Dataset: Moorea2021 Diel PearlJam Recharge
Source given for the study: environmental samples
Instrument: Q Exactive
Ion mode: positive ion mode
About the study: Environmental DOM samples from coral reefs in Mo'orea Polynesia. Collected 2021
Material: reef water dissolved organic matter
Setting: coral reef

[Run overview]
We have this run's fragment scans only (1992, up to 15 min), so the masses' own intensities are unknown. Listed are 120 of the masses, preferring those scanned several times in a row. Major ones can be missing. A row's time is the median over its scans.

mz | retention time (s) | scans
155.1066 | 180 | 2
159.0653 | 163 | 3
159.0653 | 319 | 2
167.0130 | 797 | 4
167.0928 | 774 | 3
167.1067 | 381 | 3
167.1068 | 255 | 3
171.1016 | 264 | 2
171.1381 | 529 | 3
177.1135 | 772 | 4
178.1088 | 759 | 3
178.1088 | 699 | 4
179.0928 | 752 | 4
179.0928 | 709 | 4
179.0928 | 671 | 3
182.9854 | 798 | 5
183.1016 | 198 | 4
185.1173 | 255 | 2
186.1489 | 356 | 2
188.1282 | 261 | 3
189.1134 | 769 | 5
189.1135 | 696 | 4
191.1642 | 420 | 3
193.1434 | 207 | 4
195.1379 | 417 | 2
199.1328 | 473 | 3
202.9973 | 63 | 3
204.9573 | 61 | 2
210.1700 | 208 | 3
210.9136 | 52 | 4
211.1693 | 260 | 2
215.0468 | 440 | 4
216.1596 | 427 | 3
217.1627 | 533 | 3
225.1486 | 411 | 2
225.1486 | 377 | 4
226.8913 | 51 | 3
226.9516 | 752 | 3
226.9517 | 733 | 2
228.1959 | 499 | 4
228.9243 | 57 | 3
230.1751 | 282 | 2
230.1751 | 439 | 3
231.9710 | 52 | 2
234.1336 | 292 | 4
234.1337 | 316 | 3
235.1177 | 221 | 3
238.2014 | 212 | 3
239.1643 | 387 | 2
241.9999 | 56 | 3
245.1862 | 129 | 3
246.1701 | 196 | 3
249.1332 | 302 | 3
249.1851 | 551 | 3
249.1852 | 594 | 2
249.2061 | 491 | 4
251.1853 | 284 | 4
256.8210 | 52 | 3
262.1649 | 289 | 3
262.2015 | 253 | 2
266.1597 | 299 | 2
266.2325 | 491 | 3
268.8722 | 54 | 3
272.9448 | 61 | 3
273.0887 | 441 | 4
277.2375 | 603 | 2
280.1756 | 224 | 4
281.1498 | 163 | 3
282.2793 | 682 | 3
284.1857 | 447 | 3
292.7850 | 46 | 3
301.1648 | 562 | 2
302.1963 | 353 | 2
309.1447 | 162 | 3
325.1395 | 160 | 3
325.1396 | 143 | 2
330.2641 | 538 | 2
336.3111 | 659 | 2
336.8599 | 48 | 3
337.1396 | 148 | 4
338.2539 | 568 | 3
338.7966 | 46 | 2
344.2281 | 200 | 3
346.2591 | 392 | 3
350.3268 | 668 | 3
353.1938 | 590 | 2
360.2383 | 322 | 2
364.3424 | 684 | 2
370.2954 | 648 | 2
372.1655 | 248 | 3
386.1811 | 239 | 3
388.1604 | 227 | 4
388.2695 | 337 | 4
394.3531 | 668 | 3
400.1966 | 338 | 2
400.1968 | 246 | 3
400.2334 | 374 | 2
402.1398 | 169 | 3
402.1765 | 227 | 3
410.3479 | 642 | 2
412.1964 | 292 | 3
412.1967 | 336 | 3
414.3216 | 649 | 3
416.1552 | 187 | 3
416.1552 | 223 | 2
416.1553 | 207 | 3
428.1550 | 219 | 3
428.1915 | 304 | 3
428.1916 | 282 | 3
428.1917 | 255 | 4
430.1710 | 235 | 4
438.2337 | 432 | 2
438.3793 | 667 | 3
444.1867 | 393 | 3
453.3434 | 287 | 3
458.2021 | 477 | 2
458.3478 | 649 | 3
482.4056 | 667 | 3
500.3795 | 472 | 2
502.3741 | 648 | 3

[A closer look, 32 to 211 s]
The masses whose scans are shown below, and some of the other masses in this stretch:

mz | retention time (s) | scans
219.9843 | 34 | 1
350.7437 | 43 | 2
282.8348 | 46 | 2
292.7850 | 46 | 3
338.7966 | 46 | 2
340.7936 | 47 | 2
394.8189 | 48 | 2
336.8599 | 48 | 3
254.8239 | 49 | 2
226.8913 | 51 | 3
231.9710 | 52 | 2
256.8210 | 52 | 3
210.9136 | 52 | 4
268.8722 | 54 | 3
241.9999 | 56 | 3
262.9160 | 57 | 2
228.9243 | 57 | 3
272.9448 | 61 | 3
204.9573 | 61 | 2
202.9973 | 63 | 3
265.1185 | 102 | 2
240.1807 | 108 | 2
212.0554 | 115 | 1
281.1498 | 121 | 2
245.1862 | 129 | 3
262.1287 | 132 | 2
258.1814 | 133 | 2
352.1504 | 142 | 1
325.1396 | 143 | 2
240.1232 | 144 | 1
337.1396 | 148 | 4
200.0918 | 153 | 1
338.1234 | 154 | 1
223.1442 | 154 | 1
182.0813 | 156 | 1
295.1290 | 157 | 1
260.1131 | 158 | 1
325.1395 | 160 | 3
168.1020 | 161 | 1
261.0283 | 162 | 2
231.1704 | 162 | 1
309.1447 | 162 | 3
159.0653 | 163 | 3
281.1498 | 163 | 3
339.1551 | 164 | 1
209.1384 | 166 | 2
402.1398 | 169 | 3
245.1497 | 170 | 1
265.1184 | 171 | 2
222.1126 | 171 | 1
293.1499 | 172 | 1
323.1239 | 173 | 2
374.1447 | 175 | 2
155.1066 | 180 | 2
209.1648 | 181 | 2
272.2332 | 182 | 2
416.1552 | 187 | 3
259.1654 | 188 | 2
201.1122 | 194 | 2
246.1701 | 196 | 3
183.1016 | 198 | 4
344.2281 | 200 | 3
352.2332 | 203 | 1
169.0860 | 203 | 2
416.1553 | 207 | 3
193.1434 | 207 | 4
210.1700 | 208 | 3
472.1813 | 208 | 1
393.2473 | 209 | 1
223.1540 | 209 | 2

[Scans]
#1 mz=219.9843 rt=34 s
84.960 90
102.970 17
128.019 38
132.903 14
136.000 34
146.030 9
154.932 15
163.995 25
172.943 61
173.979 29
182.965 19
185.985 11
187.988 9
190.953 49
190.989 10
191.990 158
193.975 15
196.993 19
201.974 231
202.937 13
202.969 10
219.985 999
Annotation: Neutral losses: H2O to 201.974, CO to 191.990, CH2O2 to 173.979.

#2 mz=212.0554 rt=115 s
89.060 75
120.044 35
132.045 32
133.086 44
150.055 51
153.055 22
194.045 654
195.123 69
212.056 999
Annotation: Ion C9H10NO5+, likely [M+H]+ of C9H9NO5; structure open.
Peaks: 120.044 = C7H6NO+; 132.045 = C8H6NO+; 150.055 = C8H8NO2+; 194.045 = C9H8NO4+; 212.056 = precursor

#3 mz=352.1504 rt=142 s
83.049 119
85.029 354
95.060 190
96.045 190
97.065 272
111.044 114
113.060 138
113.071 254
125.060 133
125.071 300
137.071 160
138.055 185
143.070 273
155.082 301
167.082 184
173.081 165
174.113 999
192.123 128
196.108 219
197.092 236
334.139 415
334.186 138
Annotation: Ion formula C16H22N3O6+; adduct and structure open.
Peaks: 83.049 = C5H7O+; 85.029 = C4H5O2+; 95.060 = C5H7N2+; 96.045 = C5H6NO+; 97.065 = C6H9O+; 111.044 = C6H7O2+; 113.060 = C6H9O2+; 113.071 = C5H9N2O+; 125.060 = C7H9O2+; 125.071 = C6H9N2O+; 137.071 = C7H9N2O+; 138.055 = C7H8NO2+; 143.070 = C7H11O3+; 155.082 = C7H11N2O2+; 167.082 = C8H11N2O2+; 173.081 = C8H13O4+; 174.113 = C8H16NO3+; 192.123 = C8H18NO4+; 196.108 = C9H14N3O2+; 197.092 = C9H13N2O3+; 334.139 = C16H20N3O5+

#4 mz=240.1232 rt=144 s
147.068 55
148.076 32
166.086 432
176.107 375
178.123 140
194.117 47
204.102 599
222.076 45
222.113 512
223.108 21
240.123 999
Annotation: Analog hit: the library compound | CC(O)CNc1c(O)cccc1C(=O)O | [M+H]+ | delta +28.0313 | +C2H4. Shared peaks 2, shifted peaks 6. Formula C12H17NO4, [M+H]+. Treat the relationship as a lead only.
Peaks: 148.076 = C9H10NO+; 166.086 = C9H12NO2+; 176.107 = C11H14NO+; 194.117 = C11H16NO2+; 204.102 = C12H14NO2+; 222.113 = C12H16NO3+; 240.123 = precursor

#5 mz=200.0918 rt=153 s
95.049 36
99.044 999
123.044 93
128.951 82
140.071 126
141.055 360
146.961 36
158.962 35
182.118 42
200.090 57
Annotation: Ion formula C9H14NO4+; adduct and structure open.
Peaks: 99.044 = C5H7O2+; 123.044 = C7H7O2+; 140.071 = C7H10NO2+; 141.055 = C7H9O3+; 200.090 = precursor

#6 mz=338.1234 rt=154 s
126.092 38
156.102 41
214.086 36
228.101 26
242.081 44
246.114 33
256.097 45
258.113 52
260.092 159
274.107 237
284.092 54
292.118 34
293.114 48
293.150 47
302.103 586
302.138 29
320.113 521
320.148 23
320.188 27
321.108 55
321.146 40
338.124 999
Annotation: Ion formula C16H20NO7+; adduct and structure open.
Peaks: 126.092 = C7H12NO+; 156.102 = C8H14NO2+; 214.086 = C13H12NO2+; 228.101 = C14H14NO2+; 242.081 = C14H12NO3+; 256.097 = C15H14NO3+; 258.113 = C15H16NO3+; 260.092 = C14H14NO4+; 274.107 = C15H16NO4+; 284.092 = C16H14NO4+; 292.118 = C15H18NO5+; 302.103 = C16H16NO5+; 320.113 = C16H18NO6+; 338.124 = precursor

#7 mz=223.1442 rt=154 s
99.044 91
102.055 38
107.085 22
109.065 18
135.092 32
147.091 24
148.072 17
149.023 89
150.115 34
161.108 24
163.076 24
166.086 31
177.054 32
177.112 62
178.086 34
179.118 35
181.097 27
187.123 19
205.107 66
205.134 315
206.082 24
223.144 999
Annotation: Ion formula C12H19N2O2+; adduct and structure open.
Peaks: 99.044 = C5H7O2+; 102.055 = C4H8NO2+; 107.085 = C8H11+; 109.065 = C7H9O+; 135.092 = C8H11N2+; 147.091 = C9H11N2+; 150.115 = C9H14N2+•; 161.108 = C10H13N2+; 163.076 = C10H11O2+; 166.086 = C9H12NO2+; 178.086 = C10H12NO2+; 179.118 = C10H15N2O+; 181.097 = C9H13N2O2+; 187.123 = C12H15N2+; 205.134 = C12H17N2O+; 223.144 = precursor

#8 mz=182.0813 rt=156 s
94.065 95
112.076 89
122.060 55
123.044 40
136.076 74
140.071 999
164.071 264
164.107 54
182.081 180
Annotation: Ion formula C9H12NO3+; adduct and structure open.
Peaks: 94.065 = C6H8N+; 112.076 = C6H10NO+; 122.060 = C7H8NO+; 123.044 = C7H7O2+; 136.076 = C8H10NO+; 140.071 = C7H10NO2+; 164.071 = C9H10NO2+; 182.081 = precursor

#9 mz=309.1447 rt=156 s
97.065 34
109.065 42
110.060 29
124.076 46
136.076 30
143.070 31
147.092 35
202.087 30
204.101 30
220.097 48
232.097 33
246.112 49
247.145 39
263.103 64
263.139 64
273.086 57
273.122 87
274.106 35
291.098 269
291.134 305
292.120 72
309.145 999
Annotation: Ion formula C15H21N2O5+; adduct and structure open.
Peaks: 97.065 = C6H9O+; 109.065 = C7H9O+; 110.060 = C6H8NO+; 124.076 = C7H10NO+; 136.076 = C8H10NO+; 143.070 = C7H11O3+; 147.092 = C9H11N2+; 202.087 = C12H12NO2+; 204.101 = C12H14NO2+; 220.097 = C12H14NO3+; 232.097 = C13H14NO3+; 246.112 = C14H16NO3+; 247.145 = C14H19N2O2+; 263.103 = C13H15N2O4+; 263.139 = C14H19N2O3+; 291.134 = C15H19N2O4+; 309.145 = precursor

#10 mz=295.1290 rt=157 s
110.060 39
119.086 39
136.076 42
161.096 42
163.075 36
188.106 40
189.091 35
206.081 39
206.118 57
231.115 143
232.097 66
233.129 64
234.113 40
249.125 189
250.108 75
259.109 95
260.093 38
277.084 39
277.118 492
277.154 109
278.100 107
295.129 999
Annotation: Ion formula C14H19N2O5+; adduct and structure open.
Peaks: 110.060 = C6H8NO+; 119.086 = C9H11+; 136.076 = C8H10NO+; 161.096 = C11H13O+; 163.075 = C10H11O2+; 188.106 = C12H14NO+; 189.091 = C12H13O2+; 206.081 = C11H12NO3+; 206.118 = C12H16NO2+; 232.097 = C13H14NO3+; 233.129 = C13H17N2O2+; 234.113 = C13H16NO3+; 250.108 = C13H16NO4+; 260.093 = C14H14NO4+; 277.118 = C14H17N2O4+; 295.129 = precursor

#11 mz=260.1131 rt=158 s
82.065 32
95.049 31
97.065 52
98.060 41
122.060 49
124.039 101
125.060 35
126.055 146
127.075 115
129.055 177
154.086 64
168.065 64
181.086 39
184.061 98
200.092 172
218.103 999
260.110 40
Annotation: Ion formula C11H18NO6+; adduct and structure open.
Peaks: 97.065 = C6H9O+; 98.060 = C5H8NO+; 122.060 = C7H8NO+; 124.039 = C6H6NO2+; 126.055 = C6H8NO2+; 127.075 = C7H11O2+; 129.055 = C6H9O3+; 154.086 = C8H12NO2+; 168.065 = C8H10NO3+; 184.061 = C8H10NO4+; 200.092 = C9H14NO4+; 218.103 = C9H16NO5+

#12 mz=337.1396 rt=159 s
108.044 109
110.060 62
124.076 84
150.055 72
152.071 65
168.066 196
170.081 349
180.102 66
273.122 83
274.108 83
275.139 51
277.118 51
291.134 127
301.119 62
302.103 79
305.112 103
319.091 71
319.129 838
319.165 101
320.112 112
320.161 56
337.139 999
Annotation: Ion C16H21N2O6+, likely [M+H]+ of C16H20N2O6; structure open.
Peaks: 108.044 = C6H6NO+; 110.060 = C6H8NO+; 124.076 = C7H10NO+; 150.055 = C8H8NO2+; 152.071 = C8H10NO2+; 168.066 = C8H10NO3+; 170.081 = C8H12NO3+; 180.102 = C10H14NO2+; 274.108 = C15H16NO4+; 275.139 = C15H19N2O3+; 277.118 = C14H17N2O4+; 291.134 = C15H19N2O4+; 301.119 = C16H17N2O4+; 302.103 = C16H16NO5+; 305.112 = C15H17N2O5+; 319.129 = C16H19N2O5+; 337.139 = precursor

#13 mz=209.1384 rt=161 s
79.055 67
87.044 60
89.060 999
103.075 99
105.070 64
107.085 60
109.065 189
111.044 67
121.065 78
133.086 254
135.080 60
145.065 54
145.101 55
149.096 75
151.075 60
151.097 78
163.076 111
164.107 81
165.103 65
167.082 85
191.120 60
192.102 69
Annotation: Ion C9H21O5+, likely [M+H]+ of C9H20O5; structure open.
Peaks: 79.055 = C6H7+; 87.044 = C4H7O2+; 89.060 = C4H9O2+; 103.075 = C5H11O2+; 105.070 = C8H9+; 107.085 = C8H11+; 109.065 = C7H9O+; 111.044 = C6H7O2+; 121.065 = C8H9O+; 133.086 = C6H13O3+; 151.097 = C6H15O4+

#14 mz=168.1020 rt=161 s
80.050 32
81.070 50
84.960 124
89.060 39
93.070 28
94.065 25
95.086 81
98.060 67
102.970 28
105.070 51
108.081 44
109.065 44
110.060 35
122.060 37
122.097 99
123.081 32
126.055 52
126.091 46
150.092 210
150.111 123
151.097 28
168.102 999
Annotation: Ion formula C9H14NO2+; adduct and structure open.
Peaks: 80.050 = C5H6N+; 81.070 = C6H9+; 93.070 = C7H9+; 94.065 = C6H8N+; 95.086 = C7H11+; 98.060 = C5H8NO+; 105.070 = C8H9+; 108.081 = C7H10N+; 109.065 = C7H9O+; 110.060 = C6H8NO+; 122.060 = C7H8NO+; 122.097 = C8H12N+; 123.081 = C8H11O+; 126.055 = C6H8NO2+; 126.091 = C7H12NO+; 150.092 = C9H12NO+; 168.102 = precursor

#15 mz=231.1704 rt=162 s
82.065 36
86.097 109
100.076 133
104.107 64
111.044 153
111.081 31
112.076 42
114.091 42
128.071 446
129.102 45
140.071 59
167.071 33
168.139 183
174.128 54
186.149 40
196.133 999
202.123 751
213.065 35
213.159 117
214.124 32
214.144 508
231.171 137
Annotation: Ion C11H23N2O3+, likely [M+H]+ of C11H22N2O3; structure open.
Peaks: 86.097 = C5H12N+; 100.076 = C5H10NO+; 104.107 = C5H14NO+; 111.044 = C6H7O2+; 112.076 = C6H10NO+; 114.091 = C6H12NO+; 128.071 = C6H10NO2+; 129.102 = C6H13N2O+; 168.139 = C10H18NO+; 196.133 = C11H18NO2+; 213.159 = C11H21N2O2+; 214.144 = C11H20NO3+; 231.171 = precursor

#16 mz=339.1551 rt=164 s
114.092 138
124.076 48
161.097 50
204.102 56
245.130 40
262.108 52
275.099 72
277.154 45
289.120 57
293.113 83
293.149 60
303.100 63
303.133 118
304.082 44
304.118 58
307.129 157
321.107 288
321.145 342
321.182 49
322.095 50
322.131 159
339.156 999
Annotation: Ion formula C16H23N2O6+; adduct and structure open.
Ranked candidates for C16H22N2O6 [M+H]+: Pyriferine b, C=C1CCC(OC)C(=O)C1=C(O)C1(C)NC(=O)CCC(N)C(=O)O1, p=0.13; none of these, p=0.87
Peaks: 114.092 = C6H12NO+; 124.076 = C7H10NO+; 161.097 = C11H13O+; 204.102 = C12H14NO2+; 262.108 = C14H16NO4+; 277.154 = C15H21N2O3+; 289.120 = C15H17N2O4+; 293.113 = C14H17N2O5+; 303.133 = C16H19N2O4+; 304.118 = C16H18NO5+; 307.129 = C15H19N2O5+; 321.145 = C16H21N2O5+; 339.156 = precursor

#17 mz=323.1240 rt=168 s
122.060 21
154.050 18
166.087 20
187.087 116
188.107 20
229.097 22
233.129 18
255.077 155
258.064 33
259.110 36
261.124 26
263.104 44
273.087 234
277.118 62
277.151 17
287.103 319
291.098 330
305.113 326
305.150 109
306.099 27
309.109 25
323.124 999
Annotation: Ion C15H19N2O6+, likely [M+H]+ of C15H18N2O6; structure open.
Peaks: 122.060 = C7H8NO+; 154.050 = C7H8NO3+; 166.087 = C9H12NO2+; 187.087 = C11H11N2O+; 188.107 = C12H14NO+; 229.097 = C13H13N2O2+; 233.129 = C13H17N2O2+; 255.077 = C14H11N2O3+; 258.064 = C13H10N2O4+•; 261.124 = C14H17N2O3+; 263.104 = C13H15N2O4+; 273.087 = C14H13N2O4+; 277.118 = C14H17N2O4+; 287.103 = C15H15N2O4+; 291.098 = C14H15N2O5+; 305.113 = C15H17N2O5+; 309.109 = C14H17N2O6+; 323.124 = precursor

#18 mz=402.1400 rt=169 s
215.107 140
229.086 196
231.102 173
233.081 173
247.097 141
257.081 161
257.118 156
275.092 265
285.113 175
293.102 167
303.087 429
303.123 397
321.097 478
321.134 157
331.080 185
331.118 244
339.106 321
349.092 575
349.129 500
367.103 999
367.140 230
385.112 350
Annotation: Ion C17H24NO10+, likely [M+NH4]+ of C17H20O10; structure open.
Peaks: 215.107 = C14H15O2+; 229.086 = C14H13O3+; 231.102 = C14H15O3+; 233.081 = C13H13O4+; 247.097 = C14H15O4+; 257.081 = C15H13O4+; 257.118 = C16H17O3+; 275.092 = C15H15O5+; 293.102 = C15H17O6+; 303.087 = C16H15O6+; 321.097 = C16H17O7+; 349.092 = C17H17O8+; 367.103 = C17H19O9+

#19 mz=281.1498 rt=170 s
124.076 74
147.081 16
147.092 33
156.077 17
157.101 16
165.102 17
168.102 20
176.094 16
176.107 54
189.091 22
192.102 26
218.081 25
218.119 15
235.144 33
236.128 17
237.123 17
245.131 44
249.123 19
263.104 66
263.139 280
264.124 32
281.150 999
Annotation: Ion formula C14H21N2O4+; adduct and structure open.
Peaks: 124.076 = C7H10NO+; 147.081 = C10H11O+; 147.092 = C9H11N2+; 157.101 = C12H13+; 165.102 = C9H13N2O+; 168.102 = C9H14NO2+; 176.107 = C11H14NO+; 189.091 = C12H13O2+; 192.102 = C11H14NO2+; 218.081 = C12H12NO3+; 218.119 = C13H16NO2+; 235.144 = C13H19N2O2+; 236.128 = C13H18NO3+; 237.123 = C12H17N2O3+; 249.123 = C13H17N2O3+; 263.139 = C14H19N2O3+; 264.124 = C14H18NO4+; 281.150 = precursor

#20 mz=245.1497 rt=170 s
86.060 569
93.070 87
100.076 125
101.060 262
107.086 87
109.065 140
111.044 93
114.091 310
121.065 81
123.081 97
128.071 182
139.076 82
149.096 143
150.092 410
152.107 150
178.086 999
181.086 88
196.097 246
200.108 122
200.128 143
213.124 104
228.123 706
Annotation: Ion formula C11H21N2O4+; adduct and structure open.
Peaks: 86.060 = C4H8NO+; 93.070 = C7H9+; 100.076 = C5H10NO+; 101.060 = C5H9O2+; 107.086 = C8H11+; 109.065 = C7H9O+; 111.044 = C6H7O2+; 114.091 = C6H12NO+; 121.065 = C8H9O+; 123.081 = C8H11O+; 128.071 = C6H10NO2+; 139.076 = C8H11O2+; 149.096 = C10H13O+; 150.092 = C9H12NO+; 152.107 = C9H14NO+; 178.086 = C10H12NO2+; 181.086 = C10H13O3+; 196.097 = C10H14NO3+; 200.128 = C10H18NO3+; 213.124 = C10H17N2O3+; 228.123 = C11H18NO4+

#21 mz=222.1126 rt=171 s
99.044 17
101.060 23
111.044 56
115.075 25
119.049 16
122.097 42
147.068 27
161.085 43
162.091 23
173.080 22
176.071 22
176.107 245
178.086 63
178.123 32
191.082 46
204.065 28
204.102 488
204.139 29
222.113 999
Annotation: Ion C12H16NO3+, likely [M+H]+ of C12H15NO3; structure open.
Peaks: 101.060 = C5H9O2+; 111.044 = C6H7O2+; 115.075 = C6H11O2+; 122.097 = C8H12N+; 162.091 = C10H12NO+; 176.071 = C10H10NO2+; 176.107 = C11H14NO+; 178.086 = C10H12NO2+; 178.123 = C11H16NO+; 204.102 = C12H14NO2+; 222.113 = precursor

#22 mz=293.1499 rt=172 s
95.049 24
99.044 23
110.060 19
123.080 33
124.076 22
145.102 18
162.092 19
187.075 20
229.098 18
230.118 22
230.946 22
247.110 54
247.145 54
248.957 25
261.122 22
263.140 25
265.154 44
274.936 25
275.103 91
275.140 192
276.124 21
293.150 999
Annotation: Ion formula C15H21N2O4+; adduct and structure open.
Peaks: 95.049 = C6H7O+; 99.044 = C5H7O2+; 110.060 = C6H8NO+; 123.080 = C8H11O+; 124.076 = C7H10NO+; 145.102 = C11H13+; 162.092 = C10H12NO+; 187.075 = C12H11O2+; 229.098 = C13H13N2O2+; 230.118 = C14H16NO2+; 263.140 = C14H19N2O3+; 265.154 = C14H21N2O3+; 275.140 = C15H19N2O3+; 276.124 = C15H18NO4+; 293.150 = precursor

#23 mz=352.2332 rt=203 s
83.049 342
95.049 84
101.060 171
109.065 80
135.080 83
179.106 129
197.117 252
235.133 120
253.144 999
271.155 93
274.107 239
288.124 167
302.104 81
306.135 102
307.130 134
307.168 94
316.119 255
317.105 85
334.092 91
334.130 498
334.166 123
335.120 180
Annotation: Ion formula probably C16H34NO7+.

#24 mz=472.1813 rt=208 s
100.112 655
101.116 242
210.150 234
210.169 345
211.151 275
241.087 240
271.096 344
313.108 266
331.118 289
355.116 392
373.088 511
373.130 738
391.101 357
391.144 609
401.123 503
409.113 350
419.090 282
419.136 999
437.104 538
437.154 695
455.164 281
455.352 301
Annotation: Low-mass fragments fit 100.112 C6H14N+.

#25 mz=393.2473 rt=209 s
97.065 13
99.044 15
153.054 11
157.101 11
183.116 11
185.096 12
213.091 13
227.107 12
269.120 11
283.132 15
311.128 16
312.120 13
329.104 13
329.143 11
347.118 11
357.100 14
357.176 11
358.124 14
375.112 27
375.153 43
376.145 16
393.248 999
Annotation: Ion formula C18H34N4NaO4+; adduct and structure open. This ion alone may not settle the call.

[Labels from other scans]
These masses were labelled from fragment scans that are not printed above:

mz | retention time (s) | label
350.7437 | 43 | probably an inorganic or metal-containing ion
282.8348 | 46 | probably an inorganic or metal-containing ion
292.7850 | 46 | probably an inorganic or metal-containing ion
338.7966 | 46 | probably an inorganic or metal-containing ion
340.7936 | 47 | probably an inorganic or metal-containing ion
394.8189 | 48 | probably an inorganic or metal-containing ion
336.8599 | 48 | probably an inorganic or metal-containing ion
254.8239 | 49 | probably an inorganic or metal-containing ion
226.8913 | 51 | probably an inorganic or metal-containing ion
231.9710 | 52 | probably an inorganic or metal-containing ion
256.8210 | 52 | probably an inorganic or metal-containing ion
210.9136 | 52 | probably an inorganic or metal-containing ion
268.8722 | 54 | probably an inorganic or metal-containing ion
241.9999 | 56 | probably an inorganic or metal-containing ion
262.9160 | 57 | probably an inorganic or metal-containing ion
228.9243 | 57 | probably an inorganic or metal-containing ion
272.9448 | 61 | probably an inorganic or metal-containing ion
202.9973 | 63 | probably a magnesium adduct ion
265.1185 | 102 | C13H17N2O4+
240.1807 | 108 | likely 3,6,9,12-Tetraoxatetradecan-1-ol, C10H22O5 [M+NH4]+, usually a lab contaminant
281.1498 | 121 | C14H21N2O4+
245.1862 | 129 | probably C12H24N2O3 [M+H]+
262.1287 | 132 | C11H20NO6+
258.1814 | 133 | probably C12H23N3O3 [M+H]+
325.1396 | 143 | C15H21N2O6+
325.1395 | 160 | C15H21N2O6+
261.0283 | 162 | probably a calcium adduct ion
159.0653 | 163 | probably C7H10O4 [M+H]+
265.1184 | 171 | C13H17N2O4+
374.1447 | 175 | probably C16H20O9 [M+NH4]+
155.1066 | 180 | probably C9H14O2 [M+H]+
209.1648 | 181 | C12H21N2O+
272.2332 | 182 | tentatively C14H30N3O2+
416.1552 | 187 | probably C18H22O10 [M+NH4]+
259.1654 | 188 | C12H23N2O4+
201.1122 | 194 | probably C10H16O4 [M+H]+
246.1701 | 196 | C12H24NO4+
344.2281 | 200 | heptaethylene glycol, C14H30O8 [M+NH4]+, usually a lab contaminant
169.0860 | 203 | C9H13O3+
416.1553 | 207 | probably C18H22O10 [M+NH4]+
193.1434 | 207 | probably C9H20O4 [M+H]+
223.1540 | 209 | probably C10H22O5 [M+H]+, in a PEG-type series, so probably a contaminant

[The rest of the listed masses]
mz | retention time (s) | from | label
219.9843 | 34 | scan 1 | no label
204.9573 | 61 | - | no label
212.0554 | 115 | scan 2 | probably C9H9NO5 [M+H]+
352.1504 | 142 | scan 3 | C16H22N3O6+
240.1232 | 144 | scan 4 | probably C12H17NO4 [M+H]+
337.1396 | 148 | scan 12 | probably C16H20N2O6 [M+H]+
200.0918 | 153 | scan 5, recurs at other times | C9H14NO4+ (perhaps background, or a peak's tail)
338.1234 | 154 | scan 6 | C16H20NO7+
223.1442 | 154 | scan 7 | C12H19N2O2+
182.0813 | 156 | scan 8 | C9H12NO3+
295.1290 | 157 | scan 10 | C14H19N2O5+
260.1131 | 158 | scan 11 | C11H18NO6+
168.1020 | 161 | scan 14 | C9H14NO2+
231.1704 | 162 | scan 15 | probably C11H22N2O3 [M+H]+
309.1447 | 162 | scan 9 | C15H21N2O5+
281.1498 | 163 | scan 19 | C14H21N2O4+
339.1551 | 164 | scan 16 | C16H23N2O6+
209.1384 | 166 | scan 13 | probably C9H20O5 [M+H]+
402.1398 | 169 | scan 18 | probably C17H20O10 [M+NH4]+
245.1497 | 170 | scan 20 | C11H21N2O4+
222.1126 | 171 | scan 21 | probably C12H15NO3 [M+H]+
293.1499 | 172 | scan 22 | C15H21N2O4+
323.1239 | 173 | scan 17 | probably C15H18N2O6 [M+H]+
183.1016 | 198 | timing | probably [M+H-H2O]+ of the molecule that gives 201.1122 (C10H16O4)
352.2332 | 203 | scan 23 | tentatively C16H34NO7+
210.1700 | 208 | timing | probably [M+NH4]+ of the molecule that gives 193.1434 (C9H20O4)
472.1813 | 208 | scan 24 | no label
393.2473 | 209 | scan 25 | probably C18H34N4NaO4+

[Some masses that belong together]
- At 194 s, 2 masses probably come from one molecule, C10H16O4: 201.1122 [M+H]+ and 183.1016 [M+H-H2O]+.
- At 207 s, 2 masses probably come from one molecule, C9H20O4: 193.1434 [M+H]+ and 210.1700 [M+NH4]+.